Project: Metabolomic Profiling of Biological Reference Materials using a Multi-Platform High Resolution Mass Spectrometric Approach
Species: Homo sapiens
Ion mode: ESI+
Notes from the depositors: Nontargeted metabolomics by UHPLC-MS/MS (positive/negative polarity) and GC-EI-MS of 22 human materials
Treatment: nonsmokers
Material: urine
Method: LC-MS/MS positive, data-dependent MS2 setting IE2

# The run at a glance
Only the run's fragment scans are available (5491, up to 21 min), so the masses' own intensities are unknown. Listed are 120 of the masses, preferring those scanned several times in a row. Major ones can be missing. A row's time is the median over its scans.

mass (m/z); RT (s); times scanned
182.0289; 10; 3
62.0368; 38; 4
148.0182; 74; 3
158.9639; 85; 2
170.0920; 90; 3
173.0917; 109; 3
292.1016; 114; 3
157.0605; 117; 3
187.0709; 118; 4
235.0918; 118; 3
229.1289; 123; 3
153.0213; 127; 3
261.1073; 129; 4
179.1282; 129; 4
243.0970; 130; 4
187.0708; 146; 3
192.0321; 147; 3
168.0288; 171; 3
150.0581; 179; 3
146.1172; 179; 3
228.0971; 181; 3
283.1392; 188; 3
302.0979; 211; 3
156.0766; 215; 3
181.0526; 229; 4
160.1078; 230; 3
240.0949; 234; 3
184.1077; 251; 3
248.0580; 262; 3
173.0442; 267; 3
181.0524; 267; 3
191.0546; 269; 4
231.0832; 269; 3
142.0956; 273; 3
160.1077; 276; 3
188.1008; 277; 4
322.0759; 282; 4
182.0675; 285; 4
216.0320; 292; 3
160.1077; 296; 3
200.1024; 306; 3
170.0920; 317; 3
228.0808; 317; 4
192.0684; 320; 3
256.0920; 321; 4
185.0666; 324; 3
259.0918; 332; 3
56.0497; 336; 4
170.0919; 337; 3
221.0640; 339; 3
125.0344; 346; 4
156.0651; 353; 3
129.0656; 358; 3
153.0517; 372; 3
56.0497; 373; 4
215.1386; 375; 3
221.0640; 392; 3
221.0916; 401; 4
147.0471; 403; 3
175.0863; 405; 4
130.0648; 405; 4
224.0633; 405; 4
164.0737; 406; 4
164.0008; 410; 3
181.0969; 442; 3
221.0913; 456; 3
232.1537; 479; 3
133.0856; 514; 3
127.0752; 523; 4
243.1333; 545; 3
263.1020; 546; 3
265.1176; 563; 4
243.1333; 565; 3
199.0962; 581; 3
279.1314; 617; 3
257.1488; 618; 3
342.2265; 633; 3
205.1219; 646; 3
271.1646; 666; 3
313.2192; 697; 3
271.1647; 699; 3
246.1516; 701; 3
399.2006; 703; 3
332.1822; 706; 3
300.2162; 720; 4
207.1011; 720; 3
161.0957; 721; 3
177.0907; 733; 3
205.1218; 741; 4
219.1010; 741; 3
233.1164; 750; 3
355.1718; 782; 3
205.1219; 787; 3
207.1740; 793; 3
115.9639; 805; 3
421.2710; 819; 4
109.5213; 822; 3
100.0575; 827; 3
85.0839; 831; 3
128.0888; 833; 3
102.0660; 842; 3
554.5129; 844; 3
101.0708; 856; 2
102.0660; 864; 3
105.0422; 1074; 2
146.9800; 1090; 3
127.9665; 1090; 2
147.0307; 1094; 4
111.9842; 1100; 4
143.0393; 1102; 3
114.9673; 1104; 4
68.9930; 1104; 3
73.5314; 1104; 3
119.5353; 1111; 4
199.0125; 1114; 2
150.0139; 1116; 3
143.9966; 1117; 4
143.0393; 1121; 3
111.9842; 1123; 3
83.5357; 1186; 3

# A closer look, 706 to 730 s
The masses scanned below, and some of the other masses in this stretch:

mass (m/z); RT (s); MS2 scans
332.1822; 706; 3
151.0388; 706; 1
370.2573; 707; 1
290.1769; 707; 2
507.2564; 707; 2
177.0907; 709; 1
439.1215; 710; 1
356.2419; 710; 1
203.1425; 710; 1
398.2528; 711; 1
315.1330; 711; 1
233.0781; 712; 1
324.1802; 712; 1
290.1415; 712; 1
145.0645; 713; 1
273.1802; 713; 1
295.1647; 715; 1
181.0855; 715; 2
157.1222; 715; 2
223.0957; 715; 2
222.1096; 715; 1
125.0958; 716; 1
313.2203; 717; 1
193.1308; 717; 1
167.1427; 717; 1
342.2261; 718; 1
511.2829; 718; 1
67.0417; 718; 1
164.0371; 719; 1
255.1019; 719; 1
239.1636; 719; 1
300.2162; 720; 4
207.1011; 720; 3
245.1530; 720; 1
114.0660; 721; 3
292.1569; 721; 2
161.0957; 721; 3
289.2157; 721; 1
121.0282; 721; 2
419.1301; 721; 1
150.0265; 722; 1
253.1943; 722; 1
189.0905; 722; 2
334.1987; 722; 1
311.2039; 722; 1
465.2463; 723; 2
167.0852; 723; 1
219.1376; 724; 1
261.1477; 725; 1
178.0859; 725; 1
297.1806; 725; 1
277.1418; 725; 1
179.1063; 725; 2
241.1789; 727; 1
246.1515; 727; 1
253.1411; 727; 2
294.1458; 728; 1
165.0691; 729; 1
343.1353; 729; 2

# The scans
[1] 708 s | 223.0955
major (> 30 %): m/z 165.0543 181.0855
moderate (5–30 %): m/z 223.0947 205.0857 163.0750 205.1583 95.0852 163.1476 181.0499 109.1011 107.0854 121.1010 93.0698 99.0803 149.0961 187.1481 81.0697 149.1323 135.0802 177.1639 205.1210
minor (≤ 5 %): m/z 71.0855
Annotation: Ion formula C12H15O4+; adduct and structure open.
Peaks: m/z 223.0947 C12H15O4+ (precursor); m/z 205.0857 C12H13O3+ loss of H2O; m/z 181.0855 C10H13O3+ loss of C2H2O; m/z 181.0499 C9H9O4+ loss of C3H6; m/z 165.0543 C9H9O3+ loss of C3H6O; m/z 163.0750 C10H11O2+ loss of C2H4O2; m/z 149.0961 C10H13O+ loss of C2H2O3; m/z 135.0802 C9H11O+ loss of C3H4O3; m/z 121.1010 C9H13+ loss of C3H2O4; m/z 109.1011 C8H13+ loss of C4H2O4; m/z 107.0854 C8H11+ loss of C4H4O4; m/z 99.0803 C6H11O+ loss of C6H4O3; m/z 95.0852 C7H11+ loss of C5H4O4; m/z 93.0698 C7H9+ loss of C5H6O4; m/z 81.0697 C6H9+ loss of C6H6O4; m/z 71.0855 C5H11+ loss of C7H4O4

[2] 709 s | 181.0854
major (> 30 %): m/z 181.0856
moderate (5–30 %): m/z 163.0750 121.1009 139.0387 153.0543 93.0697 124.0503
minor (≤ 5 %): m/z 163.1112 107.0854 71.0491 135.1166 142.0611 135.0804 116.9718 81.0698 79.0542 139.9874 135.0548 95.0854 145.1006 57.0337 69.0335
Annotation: Ion formula C10H13O3+; adduct and structure open.
Peaks: m/z 181.0856 C10H13O3+ (precursor); m/z 163.0750 C10H11O2+ loss of H2O; m/z 153.0543 C8H9O3+ loss of C2H4; m/z 139.0387 C7H7O3+ loss of C3H6; m/z 135.0804 C9H11O+ loss of CH2O2; m/z 107.0854 C8H11+ loss of C2H2O3; m/z 95.0854 C7H11+ loss of C3H2O3; m/z 93.0697 C7H9+ loss of C3H4O3; m/z 81.0698 C6H9+ loss of C4H4O3; m/z 79.0542 C6H7+ loss of C4H6O3; m/z 71.0491 C4H7O+ loss of C6H6O2; m/z 69.0335 C4H5O+ loss of C6H8O2; m/z 57.0337 C3H5O+ loss of C7H8O2

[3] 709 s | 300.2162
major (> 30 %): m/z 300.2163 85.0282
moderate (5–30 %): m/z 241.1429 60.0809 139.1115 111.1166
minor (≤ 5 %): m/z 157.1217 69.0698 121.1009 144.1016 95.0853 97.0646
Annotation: Lipid: CAR 9:1 (C16H29NO4, [M+H]+). The chain is known only by its carbons and double bonds.
Peaks: m/z 300.2163 C16H30NO4+ (precursor); m/z 241.1429 C13H21O4+ loss of C3H9N; m/z 139.1115 C9H15O+ loss of C7H15NO3; m/z 111.1166 C8H15+ loss of C8H15NO4; m/z 85.0282 C4H5O2+; m/z 60.0809 C3H10N+

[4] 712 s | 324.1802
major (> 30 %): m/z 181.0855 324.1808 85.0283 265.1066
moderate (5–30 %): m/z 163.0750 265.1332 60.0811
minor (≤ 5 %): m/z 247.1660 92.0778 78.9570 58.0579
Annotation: Ion formula C17H26NO5+; adduct and structure open. Class: Fatty Acyls.
Peaks: m/z 324.1808 C17H26NO5+ (precursor); m/z 265.1066 C14H17O5+ loss of C3H9N; m/z 181.0855 C10H13O3+ loss of C7H13NO2; m/z 163.0750 C10H11O2+ loss of C7H15NO3; m/z 85.0283 C4H5O2+; m/z 60.0811 C3H10N+

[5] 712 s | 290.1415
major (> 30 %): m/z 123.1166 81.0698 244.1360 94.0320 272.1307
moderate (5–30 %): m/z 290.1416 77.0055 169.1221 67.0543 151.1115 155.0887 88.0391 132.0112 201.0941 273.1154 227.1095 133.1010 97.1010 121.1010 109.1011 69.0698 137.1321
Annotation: Ion C13H24NO4S+, likely [M+H]+ of C13H23NO4S; structure open. Class: Carboxylic acids and derivatives.
Peaks: m/z 290.1416 C13H24NO4S+ (precursor); m/z 273.1154 C13H21O4S+ loss of NH3; m/z 272.1307 C13H22NO3S+ loss of H2O; m/z 244.1360 C12H22NO2S+ loss of CH2O2; m/z 227.1095 C12H19O2S+ loss of CH5NO2; m/z 201.0941 C10H17O2S+ loss of C3H7NO2; m/z 169.1221 C10H17O2+ loss of C3H7NO2S; m/z 155.0887 C9H15S+ loss of C4H9NO4; m/z 151.1115 C10H15O+ loss of C3H9NO3S; m/z 137.1321 C10H17+ loss of C3H7NO4S; m/z 133.1010 C10H13+; m/z 132.0112 C4H6NO2S+ loss of C9H18O2; m/z 123.1166 C9H15+ loss of C4H9NO4S; m/z 121.1010 C9H13+ loss of C4H11NO4S; m/z 109.1011 C8H13+ loss of C5H11NO4S; m/z 97.1010 C7H13+ loss of C6H11NO4S; m/z 94.0320 C2H8NOS+ loss of C11H16O3; m/z 88.0391 C3H6NO2+; m/z 81.0698 C6H9+; m/z 77.0055 C2H5OS+; m/z 69.0698 C5H9+; m/z 67.0543 C5H7+

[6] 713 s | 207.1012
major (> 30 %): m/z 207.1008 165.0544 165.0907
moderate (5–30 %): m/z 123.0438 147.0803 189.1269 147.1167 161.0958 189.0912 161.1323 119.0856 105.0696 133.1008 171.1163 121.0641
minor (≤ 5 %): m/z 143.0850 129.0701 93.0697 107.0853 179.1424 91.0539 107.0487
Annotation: Ion formula C12H15O3+; adduct and structure open.
Peaks: m/z 207.1008 C12H15O3+ (precursor); m/z 189.0912 C12H13O2+ loss of H2O; m/z 165.0907 C10H13O2+ loss of C2H2O; m/z 165.0544 C9H9O3+ loss of C3H6; m/z 161.0958 C11H13O+ loss of CH2O2; m/z 147.0803 C10H11O+ loss of C2H4O2; m/z 143.0850 C11H11+ loss of CH2O2 + H2O; m/z 133.1008 C10H13+ loss of C2H2O3; m/z 129.0701 C10H9+ loss of C2H6O3; m/z 123.0438 C7H7O2+ loss of C5H8O; m/z 121.0641 C8H9O+ loss of C4H6O2; m/z 119.0856 C9H11+ loss of C3H4O3; m/z 107.0853 C8H11+ loss of C4H4O3; m/z 107.0487 C7H7O+ loss of C5H8O2; m/z 105.0696 C8H9+ loss of C4H6O3; m/z 93.0697 C7H9+ loss of C5H6O3; m/z 91.0539 C7H7+ loss of C5H8O3

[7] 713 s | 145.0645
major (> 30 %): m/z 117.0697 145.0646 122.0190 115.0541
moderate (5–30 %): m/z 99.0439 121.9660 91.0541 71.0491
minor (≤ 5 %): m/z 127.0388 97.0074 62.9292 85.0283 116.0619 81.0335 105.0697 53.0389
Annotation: Ion formula C10H9O+; adduct and structure open.
Peaks: m/z 145.0646 C10H9O+ (precursor); m/z 117.0697 C9H9+ loss of CO; m/z 115.0541 C9H7+ loss of CH2O; m/z 91.0541 C7H7+ loss of C3H2O

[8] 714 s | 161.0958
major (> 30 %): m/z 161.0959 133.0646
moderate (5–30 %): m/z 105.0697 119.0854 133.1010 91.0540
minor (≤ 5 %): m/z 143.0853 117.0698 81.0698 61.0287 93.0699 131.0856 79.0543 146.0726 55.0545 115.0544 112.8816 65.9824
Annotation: Ion formula C11H13O+; adduct and structure open.
Peaks: m/z 161.0959 C11H13O+ (precursor); m/z 143.0853 C11H11+ loss of H2O; m/z 133.1010 C10H13+ loss of CO; m/z 133.0646 C9H9O+ loss of C2H4; m/z 119.0854 C9H11+ loss of C2H2O; m/z 117.0698 C9H9+ loss of C2H4O; m/z 105.0697 C8H9+ loss of C3H4O; m/z 93.0699 C7H9+ loss of C4H4O; m/z 91.0540 C7H7+ loss of C4H6O; m/z 81.0698 C6H9+ loss of C5H4O

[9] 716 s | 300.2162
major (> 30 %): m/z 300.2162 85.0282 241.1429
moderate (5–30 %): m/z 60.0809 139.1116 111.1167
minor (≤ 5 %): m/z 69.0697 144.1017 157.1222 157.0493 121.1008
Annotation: [M+H]+ of CAR 9:1, C16H29NO4 (rule-based lipid annotation). Double-bond position and branching are not determined.
Peaks: m/z 300.2162 C16H30NO4+ (precursor); m/z 241.1429 C13H21O4+ loss of C3H9N; m/z 139.1116 C9H15O+ loss of C7H15NO3; m/z 111.1167 C8H15+ loss of C8H15NO4; m/z 85.0282 C4H5O2+; m/z 60.0809 C3H10N+

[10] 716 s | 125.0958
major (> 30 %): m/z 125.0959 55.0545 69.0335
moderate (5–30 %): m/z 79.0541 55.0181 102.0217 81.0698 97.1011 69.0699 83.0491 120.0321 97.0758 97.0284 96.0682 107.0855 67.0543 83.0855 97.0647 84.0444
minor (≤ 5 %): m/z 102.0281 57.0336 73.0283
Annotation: Ion formula C8H13O+; adduct and structure open.
Peaks: m/z 125.0959 C8H13O+ (precursor); m/z 107.0855 C8H11+ loss of H2O; m/z 97.1011 C7H13+ loss of CO; m/z 97.0647 C6H9O+ loss of C2H4; m/z 83.0855 C6H11+ loss of C2H2O; m/z 83.0491 C5H7O+ loss of C3H6; m/z 81.0698 C6H9+ loss of C2H4O; m/z 79.0541 C6H7+ loss of C2H6O; m/z 69.0699 C5H9+ loss of C3H4O; m/z 69.0335 C4H5O+ loss of C4H8; m/z 67.0543 C5H7+ loss of C3H6O; m/z 57.0336 C3H5O+ loss of C5H8; m/z 55.0545 C4H7+ loss of C4H6O; m/z 55.0181 C3H3O+ loss of C5H10

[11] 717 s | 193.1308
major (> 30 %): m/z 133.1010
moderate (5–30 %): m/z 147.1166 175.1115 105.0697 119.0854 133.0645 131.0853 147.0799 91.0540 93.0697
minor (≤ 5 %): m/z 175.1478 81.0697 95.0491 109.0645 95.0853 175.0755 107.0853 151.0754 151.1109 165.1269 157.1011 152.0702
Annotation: Ion formula C9H18N2NaO+; adduct and structure open. Another ion of the same compound would help confirm this. Some main peaks are unassigned, so the spectrum may be mixed.

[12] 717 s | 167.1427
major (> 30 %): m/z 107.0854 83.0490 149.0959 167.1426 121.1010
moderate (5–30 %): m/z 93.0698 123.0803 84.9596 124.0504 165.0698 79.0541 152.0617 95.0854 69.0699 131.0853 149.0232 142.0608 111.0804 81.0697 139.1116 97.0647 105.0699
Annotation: Ion C11H19O+, likely [M+H]+ of C11H18O; structure open.
Peaks: m/z 167.1426 C11H19O+ (precursor); m/z 139.1116 C9H15O+ loss of C2H4; m/z 123.0803 C8H11O+ loss of C3H8; m/z 121.1010 C9H13+ loss of C2H6O; m/z 111.0804 C7H11O+ loss of C4H8; m/z 107.0854 C8H11+ loss of C3H8O; m/z 105.0699 C8H9+; m/z 97.0647 C6H9O+ loss of C5H10; m/z 95.0854 C7H11+ loss of C4H8O; m/z 93.0698 C7H9+ loss of C4H10O; m/z 83.0490 C5H7O+ loss of C6H12; m/z 81.0697 C6H9+ loss of C5H10O; m/z 79.0541 C6H7+ loss of C5H12O; m/z 69.0699 C5H9+ loss of C6H10O
Chance of each structure for C11H18O [M+H]+: 0.11 Nopol, CC1(C)C2CC=C(CCO)C1C2; 0.89 something else

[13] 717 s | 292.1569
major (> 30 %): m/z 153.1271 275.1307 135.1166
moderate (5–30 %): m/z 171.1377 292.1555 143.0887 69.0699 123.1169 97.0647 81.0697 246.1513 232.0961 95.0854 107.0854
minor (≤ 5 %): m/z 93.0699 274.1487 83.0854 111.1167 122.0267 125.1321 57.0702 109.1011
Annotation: Ion formula C13H26NO4S+; adduct and structure open.
Peaks: m/z 292.1555 C13H26NO4S+ (precursor); m/z 275.1307 C13H23O4S+ loss of NH3; m/z 246.1513 C12H24NO2S+ loss of CH2O2; m/z 171.1377 C10H19O2+ loss of C3H7NO2S; m/z 153.1271 C10H17O+ loss of C3H9NO3S; m/z 143.0887 C8H15S+ loss of C5H11NO4; m/z 135.1166 C10H15+; m/z 123.1169 C9H15+ loss of C4H11NO4S; m/z 107.0854 C8H11+; m/z 97.0647 C6H9O+ loss of C7H17NO3S; m/z 95.0854 C7H11+ loss of C6H15NO4S; m/z 93.0699 C7H9+; m/z 81.0697 C6H9+; m/z 69.0699 C5H9+

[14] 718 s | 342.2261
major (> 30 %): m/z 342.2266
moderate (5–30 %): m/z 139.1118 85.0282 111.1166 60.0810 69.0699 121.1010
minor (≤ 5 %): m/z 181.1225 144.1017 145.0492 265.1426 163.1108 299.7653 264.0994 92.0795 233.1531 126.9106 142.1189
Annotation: CAR 11:2;O, C18H31NO5, [M+H]+; acylcarnitine by its class-specific fragments.
Peaks: m/z 342.2266 C18H32NO5+ (precursor); m/z 265.1426 C15H21O4+; m/z 233.1531 C15H21O2+; m/z 181.1225 C11H17O2+ loss of C7H15NO3; m/z 163.1108 C11H15O+ loss of C7H17NO4; m/z 145.0492 C6H9O4+ loss of C12H23NO; m/z 144.1017 C7H14NO2+ loss of C11H18O3; m/z 139.1118 C9H15O+; m/z 121.1010 C9H13+; m/z 111.1166 C8H15+; m/z 85.0282 C4H5O2+; m/z 69.0699 C5H9+; m/z 60.0810 C3H10N+

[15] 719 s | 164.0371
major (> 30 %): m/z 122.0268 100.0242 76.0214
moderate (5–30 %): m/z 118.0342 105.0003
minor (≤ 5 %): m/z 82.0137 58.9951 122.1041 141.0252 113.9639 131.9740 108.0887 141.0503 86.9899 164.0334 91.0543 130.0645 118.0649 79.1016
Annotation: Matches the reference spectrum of N-acetyl-l-cysteine. Formula C5H9NO3S, ion [M+H]+, structure CC(O)=NC(CS)C(=O)O. A positional isomer or stereoisomer could give the same spectrum.
Peaks: m/z 122.0268 C3H8NO2S+ loss of C2H2O; m/z 105.0003 C3H5O2S+ loss of C2H5NO; m/z 86.9899 C3H3OS+ loss of C2H7NO2; m/z 76.0214 C2H6NS+ loss of C3H4O3; m/z 58.9951 C2H3S+ loss of C3H7NO3

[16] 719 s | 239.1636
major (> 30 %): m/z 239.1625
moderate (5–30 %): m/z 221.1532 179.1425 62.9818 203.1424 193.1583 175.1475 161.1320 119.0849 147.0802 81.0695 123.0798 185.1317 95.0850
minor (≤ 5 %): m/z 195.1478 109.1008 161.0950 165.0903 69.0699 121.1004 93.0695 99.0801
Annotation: Ion formula C14H23O3+; adduct and structure open.
Peaks: m/z 239.1625 C14H23O3+ (precursor); m/z 221.1532 C14H21O2+ loss of H2O; m/z 203.1424 C14H19O+ loss of 2 H2O; m/z 193.1583 C13H21O+ loss of CH2O2; m/z 185.1317 C14H17+ loss of 3 H2O; m/z 179.1425 C12H19O+ loss of C2H4O2; m/z 175.1475 C13H19+ loss of CH2O2 + H2O; m/z 165.0903 C10H13O2+ loss of C4H10O; m/z 161.1320 C12H17+ loss of C2H6O3; m/z 161.0950 C11H13O+; m/z 123.0798 C8H11O+ loss of C6H12O2; m/z 121.1004 C9H13+ loss of C5H10O3; m/z 119.0849 C9H11+ loss of C5H12O3; m/z 109.1008 C8H13+ loss of C6H10O3; m/z 99.0801 C6H11O+ loss of C8H12O2; m/z 95.0850 C7H11+ loss of C7H12O3; m/z 93.0695 C7H9+ loss of C7H14O3; m/z 81.0695 C6H9+ loss of C8H14O3; m/z 69.0699 C5H9+ loss of C9H14O3

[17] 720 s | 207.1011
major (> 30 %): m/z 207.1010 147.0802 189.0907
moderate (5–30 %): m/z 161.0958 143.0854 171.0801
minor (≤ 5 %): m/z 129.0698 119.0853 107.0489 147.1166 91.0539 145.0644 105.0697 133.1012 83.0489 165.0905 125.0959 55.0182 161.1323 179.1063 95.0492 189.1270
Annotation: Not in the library, but it fragments like 7,8-dihydroxy-3,5,7-trimethyl-8H-isochromen-6-one (CC1=CC2=C(C)C(=O)C(C)(O)C(O)C2=CO1) offset by -15.9949 = -O. Formula C12H14O3, [M+H]+. The link is tentative.
Peaks: m/z 207.1010 C12H15O3+ (precursor); m/z 189.0907 C12H13O2+ loss of H2O; m/z 161.0958 C11H13O+ loss of CH2O2; m/z 147.0802 C10H11O+ loss of C2H4O2; m/z 145.0644 C10H9O+ loss of C2H6O2; m/z 143.0854 C11H11+ loss of CH2O2 + H2O; m/z 133.1012 C10H13+ loss of C2H2O3; m/z 129.0698 C10H9+ loss of C2H6O3; m/z 119.0853 C9H11+ loss of C3H4O3; m/z 107.0489 C7H7O+ loss of C5H8O2; m/z 105.0697 C8H9+ loss of C4H6O3; m/z 95.0492 C6H7O+ loss of C6H8O2; m/z 91.0539 C7H7+ loss of C5H8O3; m/z 55.0182 C3H3O+ loss of C9H12O2

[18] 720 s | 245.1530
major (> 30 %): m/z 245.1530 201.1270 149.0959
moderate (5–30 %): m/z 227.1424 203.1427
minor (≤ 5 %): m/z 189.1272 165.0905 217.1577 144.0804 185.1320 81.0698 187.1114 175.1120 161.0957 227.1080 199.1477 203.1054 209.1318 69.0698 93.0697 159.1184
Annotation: Ion formula C16H21O2+; adduct and structure open.
Peaks: m/z 245.1530 C16H21O2+ (precursor); m/z 227.1424 C16H19O+ loss of H2O; m/z 217.1577 C15H21O+ loss of CO; m/z 203.1427 C14H19O+ loss of C2H2O; m/z 201.1270 C14H17O+ loss of C2H4O; m/z 189.1272 C13H17O+ loss of C3H4O; m/z 187.1114 C13H15O+ loss of C3H6O; m/z 185.1320 C14H17+ loss of C2H4O2; m/z 165.0905 C10H13O2+ loss of C6H8; m/z 149.0959 C10H13O+ loss of C6H8O; m/z 81.0698 C6H9+ loss of C10H12O2

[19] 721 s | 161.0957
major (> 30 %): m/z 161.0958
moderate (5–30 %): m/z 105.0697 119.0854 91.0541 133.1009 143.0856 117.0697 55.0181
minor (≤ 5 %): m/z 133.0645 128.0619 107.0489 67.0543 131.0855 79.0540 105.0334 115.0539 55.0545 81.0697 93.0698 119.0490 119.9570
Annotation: Ion formula C11H13O+; adduct and structure open.
Peaks: m/z 161.0958 C11H13O+ (precursor); m/z 143.0856 C11H11+ loss of H2O; m/z 133.1009 C10H13+ loss of CO; m/z 133.0645 C9H9O+ loss of C2H4; m/z 131.0855 C10H11+ loss of CH2O; m/z 128.0619 C10H8+•; m/z 119.0854 C9H11+ loss of C2H2O; m/z 119.0490 C8H7O+ loss of C3H6; m/z 117.0697 C9H9+ loss of C2H4O; m/z 115.0539 C9H7+ loss of C2H6O; m/z 107.0489 C7H7O+ loss of C4H6; m/z 105.0697 C8H9+ loss of C3H4O; m/z 105.0334 C7H5O+ loss of C4H8; m/z 93.0698 C7H9+ loss of C4H4O; m/z 91.0541 C7H7+ loss of C4H6O; m/z 81.0697 C6H9+ loss of C5H4O; m/z 79.0540 C6H7+ loss of C5H6O; m/z 67.0543 C5H7+ loss of C6H6O; m/z 55.0545 C4H7+ loss of C7H6O; m/z 55.0181 C3H3O+ loss of C8H10

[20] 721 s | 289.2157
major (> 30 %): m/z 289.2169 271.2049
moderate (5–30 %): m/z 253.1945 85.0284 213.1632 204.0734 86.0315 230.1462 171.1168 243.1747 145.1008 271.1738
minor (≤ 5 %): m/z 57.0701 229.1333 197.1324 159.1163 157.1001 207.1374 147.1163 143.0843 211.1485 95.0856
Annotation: Ion formula C19H29O2+; adduct and structure open.
Peaks: m/z 289.2169 C19H29O2+ (precursor); m/z 271.2049 C19H27O+ loss of H2O; m/z 253.1945 C19H25+ loss of 2 H2O; m/z 243.1747 C17H23O+ loss of C2H6O; m/z 213.1632 C16H21+ loss of C3H8O2; m/z 211.1485 C16H19+; m/z 207.1374 C13H19O2+ loss of C6H10; m/z 171.1168 C13H15+ loss of C6H14O2; m/z 159.1163 C12H15+ loss of C7H14O2; m/z 157.1001 C12H13+ loss of C7H16O2; m/z 147.1163 C11H15+ loss of C8H14O2; m/z 145.1008 C11H13+ loss of C8H16O2; m/z 95.0856 C7H11+ loss of C12H18O2; m/z 85.0284 C4H5O2+; m/z 57.0701 C4H9+

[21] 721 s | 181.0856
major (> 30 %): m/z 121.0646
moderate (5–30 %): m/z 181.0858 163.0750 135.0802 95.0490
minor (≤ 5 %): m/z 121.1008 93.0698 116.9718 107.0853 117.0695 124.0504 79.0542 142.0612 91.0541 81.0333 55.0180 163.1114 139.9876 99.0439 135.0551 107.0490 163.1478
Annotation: Ion formula C10H13O3+; adduct and structure open.
Peaks: m/z 181.0858 C10H13O3+ (precursor); m/z 163.0750 C10H11O2+ loss of H2O; m/z 135.0802 C9H11O+ loss of CH2O2; m/z 121.0646 C8H9O+ loss of C2H4O2; m/z 95.0490 C6H7O+ loss of C4H6O2; m/z 93.0698 C7H9+ loss of C3H4O3

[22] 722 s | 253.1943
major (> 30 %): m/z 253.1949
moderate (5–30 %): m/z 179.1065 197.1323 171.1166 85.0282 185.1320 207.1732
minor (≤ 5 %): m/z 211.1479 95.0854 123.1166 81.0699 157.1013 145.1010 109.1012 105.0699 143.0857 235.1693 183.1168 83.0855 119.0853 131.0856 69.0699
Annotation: Ion formula C19H25+; adduct and structure open. This scan alone may not settle the call.
Peaks: m/z 253.1949 C19H25+ (precursor); m/z 211.1479 C16H19+ loss of C3H6; m/z 197.1323 C15H17+ loss of C4H8; m/z 185.1320 C14H17+ loss of C5H8; m/z 183.1168 C14H15+ loss of C5H10; m/z 171.1166 C13H15+ loss of C6H10; m/z 157.1013 C12H13+ loss of C7H12; m/z 145.1010 C11H13+ loss of C8H12; m/z 143.0857 C11H11+ loss of C8H14; m/z 131.0856 C10H11+ loss of C9H14; m/z 123.1166 C9H15+ loss of C10H10; m/z 119.0853 C9H11+ loss of C10H14; m/z 109.1012 C8H13+ loss of C11H12; m/z 105.0699 C8H9+ loss of C11H16; m/z 95.0854 C7H11+ loss of C12H14; m/z 83.0855 C6H11+ loss of C13H14; m/z 81.0699 C6H9+ loss of C13H16; m/z 69.0699 C5H9+ loss of C14H16

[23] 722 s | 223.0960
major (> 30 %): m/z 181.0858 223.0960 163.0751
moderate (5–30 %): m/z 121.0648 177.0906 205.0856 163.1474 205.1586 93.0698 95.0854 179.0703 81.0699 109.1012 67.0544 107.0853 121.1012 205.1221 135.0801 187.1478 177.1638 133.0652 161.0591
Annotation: Ion C12H15O4+, likely [M+H]+ of C12H14O4; structure open.
Peaks: m/z 223.0960 C12H15O4+ (precursor); m/z 205.0856 C12H13O3+ loss of H2O; m/z 181.0858 C10H13O3+ loss of C2H2O; m/z 179.0703 C10H11O3+ loss of C2H4O; m/z 177.0906 C11H13O2+ loss of CH2O2; m/z 163.0751 C10H11O2+ loss of C2H4O2; m/z 161.0591 C10H9O2+ loss of C2H6O2; m/z 135.0801 C9H11O+ loss of C3H4O3; m/z 133.0652 C9H9O+ loss of C3H6O3; m/z 121.1012 C9H13+ loss of C3H2O4; m/z 121.0648 C8H9O+ loss of C4H6O3; m/z 109.1012 C8H13+ loss of C4H2O4; m/z 107.0853 C8H11+ loss of C4H4O4; m/z 95.0854 C7H11+ loss of C5H4O4; m/z 93.0698 C7H9+ loss of C5H6O4; m/z 81.0699 C6H9+ loss of C6H6O4; m/z 67.0544 C5H7+ loss of C7H8O4

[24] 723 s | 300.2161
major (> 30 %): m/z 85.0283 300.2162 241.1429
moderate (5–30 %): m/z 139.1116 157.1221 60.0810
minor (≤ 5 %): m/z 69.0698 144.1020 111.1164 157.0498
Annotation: [M+H]+ of CAR 9:1, C16H29NO4 (rule-based lipid annotation). The chain is known only by its carbons and double bonds.
Peaks: m/z 300.2162 C16H30NO4+ (precursor); m/z 241.1429 C13H21O4+ loss of C3H9N; m/z 157.1221 C9H17O2+ loss of C7H13NO2; m/z 139.1116 C9H15O+ loss of C7H15NO3; m/z 85.0283 C4H5O2+; m/z 60.0810 C3H10N+

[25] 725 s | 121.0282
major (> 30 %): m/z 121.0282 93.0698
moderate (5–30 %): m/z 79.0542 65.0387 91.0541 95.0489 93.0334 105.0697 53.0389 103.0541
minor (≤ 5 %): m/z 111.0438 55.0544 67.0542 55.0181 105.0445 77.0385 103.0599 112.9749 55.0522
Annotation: Ion formula C7H5O2+; adduct and structure open.

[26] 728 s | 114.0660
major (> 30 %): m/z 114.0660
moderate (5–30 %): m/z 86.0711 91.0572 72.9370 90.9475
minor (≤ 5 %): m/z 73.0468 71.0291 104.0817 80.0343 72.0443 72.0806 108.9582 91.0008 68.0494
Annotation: Best ion formula, uncertain: C4H8N3O+. The call may need more than this one scan.

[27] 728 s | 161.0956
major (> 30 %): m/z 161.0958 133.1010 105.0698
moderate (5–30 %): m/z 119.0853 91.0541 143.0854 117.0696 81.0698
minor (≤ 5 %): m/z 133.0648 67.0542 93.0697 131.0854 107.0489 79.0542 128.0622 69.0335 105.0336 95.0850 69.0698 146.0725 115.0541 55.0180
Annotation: Ion formula C11H13O+; adduct and structure open.
Peaks: m/z 161.0958 C11H13O+ (precursor); m/z 143.0854 C11H11+ loss of H2O; m/z 133.1010 C10H13+ loss of CO; m/z 133.0648 C9H9O+ loss of C2H4; m/z 131.0854 C10H11+ loss of CH2O; m/z 119.0853 C9H11+ loss of C2H2O; m/z 117.0696 C9H9+ loss of C2H4O; m/z 107.0489 C7H7O+ loss of C4H6; m/z 105.0698 C8H9+ loss of C3H4O; m/z 105.0336 C7H5O+ loss of C4H8; m/z 95.0850 C7H11+ loss of C4H2O; m/z 93.0697 C7H9+ loss of C4H4O; m/z 91.0541 C7H7+ loss of C4H6O; m/z 81.0698 C6H9+ loss of C5H4O; m/z 79.0542 C6H7+ loss of C5H6O; m/z 69.0698 C5H9+ loss of C6H4O; m/z 69.0335 C4H5O+ loss of C7H8; m/z 67.0542 C5H7+ loss of C6H6O

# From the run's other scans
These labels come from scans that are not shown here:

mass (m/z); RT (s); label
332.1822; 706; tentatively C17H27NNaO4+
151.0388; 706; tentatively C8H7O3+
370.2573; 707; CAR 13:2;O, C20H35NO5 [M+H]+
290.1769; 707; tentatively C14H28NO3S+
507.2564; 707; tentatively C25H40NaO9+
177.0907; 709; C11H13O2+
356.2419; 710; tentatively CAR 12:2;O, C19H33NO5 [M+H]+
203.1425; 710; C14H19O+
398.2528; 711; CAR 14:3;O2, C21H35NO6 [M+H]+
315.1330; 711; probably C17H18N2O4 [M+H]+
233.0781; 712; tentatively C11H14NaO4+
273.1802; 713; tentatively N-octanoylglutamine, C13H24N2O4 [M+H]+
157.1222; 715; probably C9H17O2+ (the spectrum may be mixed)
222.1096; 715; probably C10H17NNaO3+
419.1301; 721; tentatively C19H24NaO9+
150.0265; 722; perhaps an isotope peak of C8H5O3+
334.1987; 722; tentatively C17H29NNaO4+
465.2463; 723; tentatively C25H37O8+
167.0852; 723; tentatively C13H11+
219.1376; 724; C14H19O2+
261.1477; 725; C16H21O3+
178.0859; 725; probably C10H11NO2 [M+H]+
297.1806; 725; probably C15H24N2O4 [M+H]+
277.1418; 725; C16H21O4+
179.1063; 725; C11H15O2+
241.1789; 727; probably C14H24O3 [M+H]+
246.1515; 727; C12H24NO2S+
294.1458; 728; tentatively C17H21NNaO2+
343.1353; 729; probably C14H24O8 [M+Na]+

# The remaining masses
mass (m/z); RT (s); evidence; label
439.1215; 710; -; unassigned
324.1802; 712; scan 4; C17H26NO5+
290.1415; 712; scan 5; probably C13H23NO4S [M+H]+
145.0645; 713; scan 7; C10H9O+
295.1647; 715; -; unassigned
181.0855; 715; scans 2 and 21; C10H13O3+
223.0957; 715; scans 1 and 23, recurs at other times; probably C12H14O4 [M+H]+ (perhaps background, or a peak's tail)
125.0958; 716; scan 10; C8H13O+
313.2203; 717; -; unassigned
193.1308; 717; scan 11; probably C9H18N2NaO+ (the spectrum may be mixed)
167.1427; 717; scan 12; probably C11H18O [M+H]+
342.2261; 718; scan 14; CAR 11:2;O, C18H31NO5 [M+H]+
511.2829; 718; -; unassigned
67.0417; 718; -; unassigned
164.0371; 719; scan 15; putatively N-acetyl-l-cysteine, C5H9NO3S [M+H]+
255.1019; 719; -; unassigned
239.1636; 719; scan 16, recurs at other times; C14H23O3+ (perhaps background, or a peak's tail)
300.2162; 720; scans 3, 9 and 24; CAR 9:1, C16H29NO4 [M+H]+
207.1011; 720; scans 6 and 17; probably C12H14O3 [M+H]+
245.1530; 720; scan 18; C16H21O2+
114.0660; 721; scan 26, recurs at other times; tentatively C4H8N3O+ (perhaps background, or a peak's tail)
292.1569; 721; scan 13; C13H26NO4S+
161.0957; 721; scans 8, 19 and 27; C11H13O+
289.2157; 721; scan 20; C19H29O2+
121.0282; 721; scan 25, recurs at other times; probably C7H5O2+ (perhaps background, or a peak's tail)
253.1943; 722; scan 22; probably C19H25+
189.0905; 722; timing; probably [M+H-H2O]+ of the molecule that gives 207.1011 (C12H14O3)
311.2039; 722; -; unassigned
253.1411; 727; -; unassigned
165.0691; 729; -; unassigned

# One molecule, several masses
- At 720 s, 2 masses probably come from one molecule, C12H14O3: 207.1011 [M+H]+ and 189.0905 [M+H-H2O]+.